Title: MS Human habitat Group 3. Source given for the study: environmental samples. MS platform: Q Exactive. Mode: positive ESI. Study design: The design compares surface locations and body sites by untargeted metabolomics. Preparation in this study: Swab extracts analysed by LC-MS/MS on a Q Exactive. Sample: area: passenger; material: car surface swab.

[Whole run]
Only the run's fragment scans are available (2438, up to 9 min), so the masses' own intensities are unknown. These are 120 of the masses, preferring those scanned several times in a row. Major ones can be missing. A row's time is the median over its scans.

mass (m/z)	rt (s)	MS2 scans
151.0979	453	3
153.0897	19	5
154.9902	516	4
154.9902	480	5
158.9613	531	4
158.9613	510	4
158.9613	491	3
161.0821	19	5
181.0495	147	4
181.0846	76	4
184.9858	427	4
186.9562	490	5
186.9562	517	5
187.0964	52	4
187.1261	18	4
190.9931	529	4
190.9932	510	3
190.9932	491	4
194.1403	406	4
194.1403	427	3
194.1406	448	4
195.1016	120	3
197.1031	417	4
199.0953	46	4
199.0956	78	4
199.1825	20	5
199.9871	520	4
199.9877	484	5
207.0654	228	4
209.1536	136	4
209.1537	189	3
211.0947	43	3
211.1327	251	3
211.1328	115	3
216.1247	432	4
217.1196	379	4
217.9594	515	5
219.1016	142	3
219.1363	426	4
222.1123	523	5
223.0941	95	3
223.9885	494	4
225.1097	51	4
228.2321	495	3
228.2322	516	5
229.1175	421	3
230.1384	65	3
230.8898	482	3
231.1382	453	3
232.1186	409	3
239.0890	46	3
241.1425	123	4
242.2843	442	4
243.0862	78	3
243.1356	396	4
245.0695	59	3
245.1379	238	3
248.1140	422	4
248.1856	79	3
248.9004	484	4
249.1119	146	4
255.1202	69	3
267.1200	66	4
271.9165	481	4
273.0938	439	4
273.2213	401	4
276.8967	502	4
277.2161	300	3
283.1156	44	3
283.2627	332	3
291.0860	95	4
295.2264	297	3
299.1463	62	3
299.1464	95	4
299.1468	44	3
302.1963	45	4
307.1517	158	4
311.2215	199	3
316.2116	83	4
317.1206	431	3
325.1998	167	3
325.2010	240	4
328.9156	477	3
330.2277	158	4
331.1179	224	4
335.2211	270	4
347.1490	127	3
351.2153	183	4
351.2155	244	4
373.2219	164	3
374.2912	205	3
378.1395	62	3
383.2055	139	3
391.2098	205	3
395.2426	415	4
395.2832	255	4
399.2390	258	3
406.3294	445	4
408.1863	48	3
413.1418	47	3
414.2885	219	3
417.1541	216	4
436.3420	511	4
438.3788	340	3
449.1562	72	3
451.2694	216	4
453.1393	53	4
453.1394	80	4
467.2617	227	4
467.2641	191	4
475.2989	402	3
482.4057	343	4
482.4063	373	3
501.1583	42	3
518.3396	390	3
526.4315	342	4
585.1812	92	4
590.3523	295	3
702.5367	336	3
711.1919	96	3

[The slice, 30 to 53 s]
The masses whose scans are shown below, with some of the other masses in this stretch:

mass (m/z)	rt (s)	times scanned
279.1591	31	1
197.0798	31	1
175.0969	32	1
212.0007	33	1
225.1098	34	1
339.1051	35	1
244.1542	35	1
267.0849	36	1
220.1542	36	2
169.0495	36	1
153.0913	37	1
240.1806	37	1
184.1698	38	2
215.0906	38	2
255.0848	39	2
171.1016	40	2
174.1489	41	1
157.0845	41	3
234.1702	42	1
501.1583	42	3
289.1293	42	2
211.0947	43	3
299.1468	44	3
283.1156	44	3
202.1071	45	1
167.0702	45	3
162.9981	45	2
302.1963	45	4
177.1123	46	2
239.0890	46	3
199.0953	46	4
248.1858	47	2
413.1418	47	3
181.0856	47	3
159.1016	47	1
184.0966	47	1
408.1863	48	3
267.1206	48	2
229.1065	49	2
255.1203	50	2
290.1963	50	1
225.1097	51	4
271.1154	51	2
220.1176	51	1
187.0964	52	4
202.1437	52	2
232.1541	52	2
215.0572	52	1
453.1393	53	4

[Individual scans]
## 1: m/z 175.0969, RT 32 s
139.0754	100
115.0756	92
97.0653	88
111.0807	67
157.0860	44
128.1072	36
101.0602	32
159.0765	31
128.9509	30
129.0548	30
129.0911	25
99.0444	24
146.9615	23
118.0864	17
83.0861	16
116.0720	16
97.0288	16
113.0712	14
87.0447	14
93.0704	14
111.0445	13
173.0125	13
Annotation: Ion C8H15O4+, likely [M+H]+ of C8H14O4; structure open. Estimated probability 0.95.
Peak formulas, by exact mass:
- m/z 83.0861 C6H11+ loss of C2H4O4
- m/z 87.0447 C4H7O2+ loss of C4H8O2
- m/z 93.0704 C7H9+
- m/z 97.0288 C5H5O2+
- m/z 97.0653 C6H9O+ loss of C2H6O3
- m/z 99.0444 C5H7O2+ loss of C3H8O2
- m/z 101.0602 C5H9O2+ loss of C3H6O2
- m/z 111.0445 C6H7O2+
- m/z 111.0807 C7H11O+ loss of CH2O2 + H2O
- m/z 115.0756 C6H11O2+ loss of C2H4O2
- m/z 129.0548 C6H9O3+ loss of C2H6O
- m/z 129.0911 C7H13O2+ loss of CH2O2
- m/z 139.0754 C8H11O2+ loss of 2 H2O
- m/z 157.0860 C8H13O3+ loss of H2O

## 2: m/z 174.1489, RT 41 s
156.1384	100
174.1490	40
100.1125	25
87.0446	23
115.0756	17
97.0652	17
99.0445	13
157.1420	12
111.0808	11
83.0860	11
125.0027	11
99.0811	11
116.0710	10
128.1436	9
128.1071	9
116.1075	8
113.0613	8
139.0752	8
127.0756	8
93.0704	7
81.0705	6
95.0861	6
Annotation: Ion formula C9H20NO2+; adduct and structure open. Estimated probability 1.00.
Peak formulas, by exact mass:
- m/z 81.0705 C6H9+
- m/z 83.0860 C6H11+ loss of C3H9NO2
- m/z 87.0446 C4H7O2+ loss of C5H13N
- m/z 93.0704 C7H9+
- m/z 95.0861 C7H11+
- m/z 97.0652 C6H9O+
- m/z 99.0811 C6H11O+ loss of C3H9NO
- m/z 111.0808 C7H11O+
- m/z 115.0756 C6H11O2+ loss of C3H9N
- m/z 156.1384 C9H18NO+ loss of H2O
- m/z 174.1490 C9H20NO2+ (precursor)

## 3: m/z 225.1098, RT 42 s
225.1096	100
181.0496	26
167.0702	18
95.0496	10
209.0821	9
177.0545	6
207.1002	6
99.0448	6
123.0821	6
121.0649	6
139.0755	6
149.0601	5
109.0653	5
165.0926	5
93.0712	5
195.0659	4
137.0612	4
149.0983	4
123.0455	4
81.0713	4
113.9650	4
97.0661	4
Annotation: Ion C10H18NaO4+, likely [M+Na]+ of C10H18O4; structure open.

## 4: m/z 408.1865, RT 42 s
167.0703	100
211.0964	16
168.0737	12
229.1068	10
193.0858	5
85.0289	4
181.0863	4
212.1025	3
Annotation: Tentatively COc1cc(CC(O)CO)cc(OC)c1OC1OC(CO)C(O)C(O)C1O or a related isomer (C17H26O10, [M+NH4]+). Estimated probability 0.53.
Peak formulas, by exact mass:
- m/z 85.0289 C4H5O2+
- m/z 167.0703 C9H11O3+
- m/z 181.0863 C10H13O3+
- m/z 193.0858 C11H13O3+
- m/z 211.0964 C11H15O4+
- m/z 229.1068 C11H17O5+

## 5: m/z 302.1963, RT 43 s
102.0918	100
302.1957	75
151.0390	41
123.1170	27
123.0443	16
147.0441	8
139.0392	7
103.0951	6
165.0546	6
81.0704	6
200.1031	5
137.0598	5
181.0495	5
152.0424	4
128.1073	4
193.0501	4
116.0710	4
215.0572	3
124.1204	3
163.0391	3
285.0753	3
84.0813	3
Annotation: [M+H]+ of C15H27NO5, probably CC1(C)CC(OC(=O)CCC(=O)O)CC(C)(C)N1CCO. Estimated probability 0.71.
Structure candidates for C15H27NO5 [M+H]+, most likely first:
- CC1(C)CC(OC(=O)CCC(=O)O)CC(C)(C)N1CCO, p=0.71
- not listed, p=0.29
Peak formulas, by exact mass:
- m/z 81.0704 C6H9+
- m/z 102.0918 C5H12NO+
- m/z 123.0443 C7H7O2+
- m/z 123.1170 C9H15+
- m/z 128.1073 C7H14NO+
- m/z 137.0598 C8H9O2+
- m/z 139.0392 C7H7O3+
- m/z 147.0441 C9H7O2+
- m/z 151.0390 C8H7O3+
- m/z 165.0546 C9H9O3+
- m/z 302.1957 C15H28NO5+ (precursor)

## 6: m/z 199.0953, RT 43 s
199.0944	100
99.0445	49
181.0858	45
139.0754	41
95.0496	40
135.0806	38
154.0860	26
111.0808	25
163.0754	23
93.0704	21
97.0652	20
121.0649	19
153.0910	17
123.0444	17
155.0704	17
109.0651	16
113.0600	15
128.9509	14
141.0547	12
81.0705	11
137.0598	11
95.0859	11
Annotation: Losses from the precursor: H2O to 181.0858, 2 H2O to 163.0754, CH2O2 to 153.0910, C2H4O2 to 139.0754. By mass alone: 155.0704 C8H11O3+, 141.0547 C7H9O3+, 123.0444 C7H7O2+, 121.0649 C8H9O+, 113.0600 C6H9O2+, 111.0808 C7H11O+, 109.0651 C7H9O+, 99.0445 C5H7O2+, 97.0652 C6H9O+, 95.0859 C7H11+, 95.0496 C6H7O+, 93.0704 C7H9+, 81.0705 C6H9+. No confident formula. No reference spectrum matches.

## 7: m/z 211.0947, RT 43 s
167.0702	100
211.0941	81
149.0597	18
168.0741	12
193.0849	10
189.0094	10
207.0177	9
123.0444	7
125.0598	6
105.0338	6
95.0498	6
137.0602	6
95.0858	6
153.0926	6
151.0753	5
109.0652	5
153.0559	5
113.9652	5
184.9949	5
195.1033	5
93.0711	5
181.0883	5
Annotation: By mass alone: 137.0602 C8H9O2+, 125.0598 C7H9O2+, 95.0858 C7H11+. No confident formula. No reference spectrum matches.

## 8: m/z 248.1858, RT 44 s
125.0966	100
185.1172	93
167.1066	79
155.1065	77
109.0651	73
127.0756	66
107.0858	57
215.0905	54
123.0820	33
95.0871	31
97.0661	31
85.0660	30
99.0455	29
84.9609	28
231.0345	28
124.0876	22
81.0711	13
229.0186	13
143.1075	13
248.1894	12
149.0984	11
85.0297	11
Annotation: Ion C12H26NO4+, likely [M+NH4]+ of C12H22O4; structure open. Estimated probability 0.79.
Peak formulas, by exact mass:
- m/z 107.0858 C8H11+
- m/z 109.0651 C7H9O+
- m/z 127.0756 C7H11O2+
- m/z 143.1075 C8H15O2+
- m/z 155.1065 C9H15O2+
- m/z 167.1066 C10H15O2+
- m/z 185.1172 C10H17O3+

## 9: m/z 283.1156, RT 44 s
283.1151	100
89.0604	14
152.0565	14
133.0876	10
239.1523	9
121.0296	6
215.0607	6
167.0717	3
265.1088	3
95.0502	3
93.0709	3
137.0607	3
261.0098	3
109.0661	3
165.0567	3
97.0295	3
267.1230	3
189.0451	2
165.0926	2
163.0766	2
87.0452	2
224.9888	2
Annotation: By mass alone: 89.0604 C4H9O2+. Often a marker: 89.0604 (polyethylene glycol unit); isomers are possible. No confident formula. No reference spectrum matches.

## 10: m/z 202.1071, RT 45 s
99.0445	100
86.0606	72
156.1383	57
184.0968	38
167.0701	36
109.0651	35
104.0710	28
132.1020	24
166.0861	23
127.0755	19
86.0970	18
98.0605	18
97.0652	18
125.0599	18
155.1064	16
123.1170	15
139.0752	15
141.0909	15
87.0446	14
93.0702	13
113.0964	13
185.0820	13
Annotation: Ion formula C9H16NO4+; adduct and structure open. May be an in-source fragment. Estimated probability 1.00.
Peak formulas, by exact mass:
- m/z 86.0606 C4H8NO+
- m/z 86.0970 C5H12N+
- m/z 87.0446 C4H7O2+
- m/z 93.0702 C7H9+
- m/z 97.0652 C6H9O+
- m/z 98.0605 C5H8NO+
- m/z 99.0445 C5H7O2+
- m/z 104.0710 C4H10NO2+ loss of C5H6O2
- m/z 109.0651 C7H9O+ loss of C2H7NO3
- m/z 113.0964 C7H13O+ loss of C2H3NO3
- m/z 125.0599 C7H9O2+ loss of C2H7NO2
- m/z 127.0755 C7H11O2+ loss of C2H5NO2
- m/z 132.1020 C6H14NO2+ loss of C3H2O2
- m/z 139.0752 C8H11O2+ loss of CH5NO2
- m/z 141.0909 C8H13O2+ loss of CH3NO2
- m/z 166.0861 C9H12NO2+ loss of 2 H2O
- m/z 167.0701 C9H11O3+ loss of H2O + NH3
- m/z 184.0968 C9H14NO3+ loss of H2O

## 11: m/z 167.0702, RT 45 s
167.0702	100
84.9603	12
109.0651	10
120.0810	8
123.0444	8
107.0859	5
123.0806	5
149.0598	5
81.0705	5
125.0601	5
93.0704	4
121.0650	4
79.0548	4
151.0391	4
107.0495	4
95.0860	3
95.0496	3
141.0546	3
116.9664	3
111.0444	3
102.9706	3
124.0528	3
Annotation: Losses from the precursor: H2O to 149.0598, C2H2O to 125.0601, C2H2O3 to 93.0704, C3H2O3 to 81.0705. By mass alone: 141.0546 C7H9O3+, 125.0601 C7H9O2+, 123.0444 C7H7O2+, 121.0650 C8H9O+, 111.0444 C6H7O2+, 109.0651 C7H9O+, 107.0859 C8H11+, 107.0495 C7H7O+, 95.0860 C7H11+, 95.0496 C6H7O+, 93.0704 C7H9+, 81.0705 C6H9+, 79.0548 C6H7+. No confident formula. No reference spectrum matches.

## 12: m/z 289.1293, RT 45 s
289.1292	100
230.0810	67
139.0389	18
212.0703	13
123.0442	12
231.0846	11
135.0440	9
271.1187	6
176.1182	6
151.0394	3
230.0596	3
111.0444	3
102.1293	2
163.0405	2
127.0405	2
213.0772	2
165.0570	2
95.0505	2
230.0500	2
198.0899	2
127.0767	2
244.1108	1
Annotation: Ion C14H17N4O3+, likely [M+H]+ of C14H16N4O3; structure open. Estimated probability 0.77.
Peak formulas, by exact mass:
- m/z 123.0442 C7H7O2+
- m/z 135.0440 C8H7O2+
- m/z 139.0389 C7H7O3+
- m/z 151.0394 C8H7O3+
- m/z 176.1182 C10H14N3+
- m/z 212.0703 C13H10NO2+ loss of CH7N3O
- m/z 230.0810 C13H12NO3+ loss of CH5N3
- m/z 271.1187 C14H15N4O2+ loss of H2O
- m/z 289.1292 C14H17N4O3+ (precursor)

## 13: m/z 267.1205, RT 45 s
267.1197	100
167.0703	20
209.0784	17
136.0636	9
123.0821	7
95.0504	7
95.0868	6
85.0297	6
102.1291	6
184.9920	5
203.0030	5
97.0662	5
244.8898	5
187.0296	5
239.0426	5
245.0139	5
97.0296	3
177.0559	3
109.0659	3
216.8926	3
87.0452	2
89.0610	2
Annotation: Best ion formula, uncertain: C12H20NaO5+. This scan alone may not settle the call.

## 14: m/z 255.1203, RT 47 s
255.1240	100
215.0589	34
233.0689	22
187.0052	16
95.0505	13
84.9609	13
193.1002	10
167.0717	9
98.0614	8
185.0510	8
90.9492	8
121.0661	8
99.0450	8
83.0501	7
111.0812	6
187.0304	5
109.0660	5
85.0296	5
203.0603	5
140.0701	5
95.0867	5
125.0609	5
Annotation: By mass alone: 111.0812 C7H11O+. No confident formula. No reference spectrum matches.

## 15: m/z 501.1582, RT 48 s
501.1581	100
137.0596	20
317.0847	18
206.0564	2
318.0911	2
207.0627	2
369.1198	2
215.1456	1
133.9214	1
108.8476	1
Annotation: Tentatively COc1cc(OC)c(OC2OC(COC3OCC(O)(CO)C3O)C(O)C(O)C2O)c(OC)c1 or a related isomer (C20H30O13, [M+Na]+). Estimated probability 0.50. Likely class: Organooxygen compounds.
Peak formulas, by exact mass:
- m/z 137.0596 C8H9O2+
- m/z 207.0627 C9H12NaO4+
- m/z 317.0847 C11H18NaO9+
- m/z 369.1198 C17H21O9+
- m/z 501.1581 C20H30NaO13+ (precursor)

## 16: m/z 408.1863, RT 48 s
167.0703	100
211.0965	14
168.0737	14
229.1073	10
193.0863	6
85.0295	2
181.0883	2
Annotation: Tentatively COc1cc(CC(O)CO)cc(OC)c1OC1OC(CO)C(O)C(O)C1O or a related isomer (C17H26O10, [M+NH4]+). Estimated probability 0.53.
Peak formulas, by exact mass:
- m/z 167.0703 C9H11O3+
- m/z 193.0863 C11H13O3+
- m/z 211.0965 C11H15O4+
- m/z 229.1073 C11H17O5+

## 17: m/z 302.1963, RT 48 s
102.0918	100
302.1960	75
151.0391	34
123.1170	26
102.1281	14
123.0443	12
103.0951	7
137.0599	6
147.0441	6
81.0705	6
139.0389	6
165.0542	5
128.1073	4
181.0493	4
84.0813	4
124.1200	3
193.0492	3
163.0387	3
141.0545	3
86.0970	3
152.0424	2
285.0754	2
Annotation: [M+H]+ of C15H27NO5, probably CC1(C)CC(OC(=O)CCC(=O)O)CC(C)(C)N1CCO. Estimated probability 0.71.
Structure candidates for C15H27NO5 [M+H]+, most likely first:
- CC1(C)CC(OC(=O)CCC(=O)O)CC(C)(C)N1CCO, p=0.71
- not listed, p=0.29
Peak formulas, by exact mass:
- m/z 81.0705 C6H9+
- m/z 102.0918 C5H12NO+
- m/z 102.1281 C6H16N+
- m/z 123.0443 C7H7O2+
- m/z 123.1170 C9H15+
- m/z 128.1073 C7H14NO+
- m/z 137.0599 C8H9O2+
- m/z 139.0389 C7H7O3+
- m/z 147.0441 C9H7O2+
- m/z 151.0391 C8H7O3+
- m/z 165.0542 C9H9O3+
- m/z 302.1960 C15H28NO5+ (precursor)

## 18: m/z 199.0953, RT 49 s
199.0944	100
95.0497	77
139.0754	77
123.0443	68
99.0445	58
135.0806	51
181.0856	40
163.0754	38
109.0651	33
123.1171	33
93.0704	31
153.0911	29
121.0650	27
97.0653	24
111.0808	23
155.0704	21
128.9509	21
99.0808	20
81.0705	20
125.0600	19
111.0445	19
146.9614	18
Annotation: Losses from the precursor: H2O to 181.0856, 2 H2O to 163.0754, CH2O2 to 153.0911, C2H4O2 to 139.0754. By mass alone: 155.0704 C8H11O3+, 125.0600 C7H9O2+, 123.1171 C9H15+, 123.0443 C7H7O2+, 121.0650 C8H9O+, 111.0808 C7H11O+, 111.0445 C6H7O2+, 109.0651 C7H9O+, 99.0808 C6H11O+, 99.0445 C5H7O2+, 97.0653 C6H9O+, 95.0497 C6H7O+, 93.0704 C7H9+, 81.0705 C6H9+. No confident formula. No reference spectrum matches.

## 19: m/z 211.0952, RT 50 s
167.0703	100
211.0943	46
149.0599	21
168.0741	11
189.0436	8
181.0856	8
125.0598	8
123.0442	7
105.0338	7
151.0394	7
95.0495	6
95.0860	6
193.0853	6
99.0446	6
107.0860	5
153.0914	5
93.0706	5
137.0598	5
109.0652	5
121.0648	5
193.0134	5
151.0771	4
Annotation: Best ion formula, uncertain: C11H15O4+. This scan alone may not settle the call. Estimated probability 0.76.
Peak formulas, by exact mass:
- m/z 93.0706 C7H9+
- m/z 95.0495 C6H7O+
- m/z 95.0860 C7H11+
- m/z 99.0446 C5H7O2+
- m/z 105.0338 C7H5O+
- m/z 107.0860 C8H11+
- m/z 109.0652 C7H9O+
- m/z 121.0648 C8H9O+ loss of C3H6O3
- m/z 123.0442 C7H7O2+ loss of C4H8O2
- m/z 125.0598 C7H9O2+ loss of C4H6O2
- m/z 137.0598 C8H9O2+ loss of C3H6O2
- m/z 149.0599 C9H9O2+ loss of C2H6O2
- m/z 151.0394 C8H7O3+ loss of C3H8O
- m/z 153.0914 C9H13O2+ loss of C2H2O2
- m/z 167.0703 C9H11O3+ loss of C2H4O
- m/z 181.0856 C10H13O3+ loss of CH2O
- m/z 193.0853 C11H13O3+ loss of H2O
- m/z 211.0943 C11H15O4+ (precursor)

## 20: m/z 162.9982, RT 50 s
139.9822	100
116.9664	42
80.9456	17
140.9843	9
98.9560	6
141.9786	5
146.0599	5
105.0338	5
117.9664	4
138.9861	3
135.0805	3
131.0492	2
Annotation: Reads as inorganic or metal-containing ion. Estimated probability 0.80.

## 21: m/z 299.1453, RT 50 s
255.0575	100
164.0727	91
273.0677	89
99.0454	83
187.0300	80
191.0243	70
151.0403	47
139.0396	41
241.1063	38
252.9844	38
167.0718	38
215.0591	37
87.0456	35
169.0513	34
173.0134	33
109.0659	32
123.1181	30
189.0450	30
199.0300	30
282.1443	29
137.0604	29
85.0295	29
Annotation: No confident formula. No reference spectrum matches.

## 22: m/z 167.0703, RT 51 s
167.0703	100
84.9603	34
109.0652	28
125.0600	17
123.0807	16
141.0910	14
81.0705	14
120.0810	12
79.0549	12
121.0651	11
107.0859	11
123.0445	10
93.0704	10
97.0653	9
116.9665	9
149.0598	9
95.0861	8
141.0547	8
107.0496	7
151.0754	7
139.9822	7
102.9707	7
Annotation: Losses from the precursor: C2H2O to 125.0600, CH2O2 to 121.0651, C2H2O3 to 93.0704, C3H2O3 to 81.0705. By mass alone: 141.0547 C7H9O3+, 125.0600 C7H9O2+, 123.0445 C7H7O2+, 121.0651 C8H9O+, 109.0652 C7H9O+, 107.0859 C8H11+, 107.0496 C7H7O+, 97.0653 C6H9O+, 95.0861 C7H11+, 93.0704 C7H9+, 81.0705 C6H9+, 79.0549 C6H7+. No confident formula. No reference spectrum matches.

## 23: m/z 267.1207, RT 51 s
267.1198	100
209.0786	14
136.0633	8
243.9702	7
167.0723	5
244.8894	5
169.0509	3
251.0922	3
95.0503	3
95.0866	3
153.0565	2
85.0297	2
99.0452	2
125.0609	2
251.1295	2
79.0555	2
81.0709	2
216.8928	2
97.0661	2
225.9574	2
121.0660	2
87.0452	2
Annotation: Best ion formula, uncertain: C12H20NaO5+. This scan alone may not settle the call.

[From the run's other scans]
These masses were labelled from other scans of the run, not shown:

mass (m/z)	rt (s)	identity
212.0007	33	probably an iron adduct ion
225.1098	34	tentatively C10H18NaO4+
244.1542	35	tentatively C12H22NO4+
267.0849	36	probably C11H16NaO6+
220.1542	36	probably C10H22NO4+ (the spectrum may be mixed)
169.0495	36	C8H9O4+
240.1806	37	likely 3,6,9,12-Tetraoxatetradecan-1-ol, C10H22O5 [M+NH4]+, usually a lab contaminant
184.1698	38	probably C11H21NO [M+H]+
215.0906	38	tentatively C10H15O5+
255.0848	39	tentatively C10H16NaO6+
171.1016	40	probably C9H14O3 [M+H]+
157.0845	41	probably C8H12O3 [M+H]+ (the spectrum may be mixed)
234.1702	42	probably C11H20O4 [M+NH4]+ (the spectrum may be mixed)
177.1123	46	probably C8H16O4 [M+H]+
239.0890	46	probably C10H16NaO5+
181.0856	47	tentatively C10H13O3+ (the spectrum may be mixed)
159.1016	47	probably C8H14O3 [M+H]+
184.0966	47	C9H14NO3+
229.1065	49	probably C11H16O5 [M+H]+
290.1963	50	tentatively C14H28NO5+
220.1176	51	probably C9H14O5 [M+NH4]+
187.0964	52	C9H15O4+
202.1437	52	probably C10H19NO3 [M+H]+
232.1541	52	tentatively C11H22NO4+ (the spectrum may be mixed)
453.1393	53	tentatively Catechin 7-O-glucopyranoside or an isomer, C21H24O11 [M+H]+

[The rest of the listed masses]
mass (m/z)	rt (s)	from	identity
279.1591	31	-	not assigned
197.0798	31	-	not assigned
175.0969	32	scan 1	probably C8H14O4 [M+H]+
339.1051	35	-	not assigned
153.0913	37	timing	probably [M+H-H2O]+ of the molecule that gives 171.1016 (C9H14O3)
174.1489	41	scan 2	C9H20NO2+
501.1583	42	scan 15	tentatively COc1cc(OC)c(OC2OC(COC3OCC(O)(CO)C3O)C(O)C(O)C2O)c(OC)c1 or an isomer, C20H30O13 [M+Na]+
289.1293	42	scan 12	probably C14H16N4O3 [M+H]+
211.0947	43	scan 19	tentatively C11H15O4+
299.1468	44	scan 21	not assigned
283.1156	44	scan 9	not assigned
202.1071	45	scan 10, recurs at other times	C9H16NO4+ (perhaps background, or a peak's tail)
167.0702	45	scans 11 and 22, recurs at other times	not assigned (perhaps background, or a peak's tail)
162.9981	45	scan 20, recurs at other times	probably an inorganic or metal-containing ion (perhaps background, or a peak's tail)
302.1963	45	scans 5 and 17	likely CC1(C)CC(OC(=O)CCC(=O)O)CC(C)(C)N1CCO, C15H27NO5 [M+H]+, usually a lab contaminant
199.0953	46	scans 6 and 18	not assigned
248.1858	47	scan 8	probably C12H22O4 [M+NH4]+
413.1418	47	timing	probably [M+Na]+ of the molecule that gives 408.1863 (tentatively COc1cc(CC(O)CO)cc(OC)c1OC1OC(CO)C(O)C(O)C1O or an isomer)
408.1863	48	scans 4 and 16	tentatively COc1cc(CC(O)CO)cc(OC)c1OC1OC(CO)C(O)C(O)C1O or an isomer, C17H26O10 [M+NH4]+
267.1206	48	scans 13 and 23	tentatively C12H20NaO5+
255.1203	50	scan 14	not assigned
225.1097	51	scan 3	probably C10H18O4 [M+Na]+
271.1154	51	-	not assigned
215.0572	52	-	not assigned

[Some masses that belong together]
- At 40 s, 2 masses probably come from one molecule, C9H14O3: 171.1016 [M+H]+ and 153.0913 [M+H-H2O]+.
- At 48 s, 2 masses probably come from one molecule, tentatively COc1cc(CC(O)CO)cc(OC)c1OC1OC(CO)C(O)C(O)C1O or an isomer (C17H26O10): 408.1863 [M+NH4]+ and 413.1418 [M+Na]+.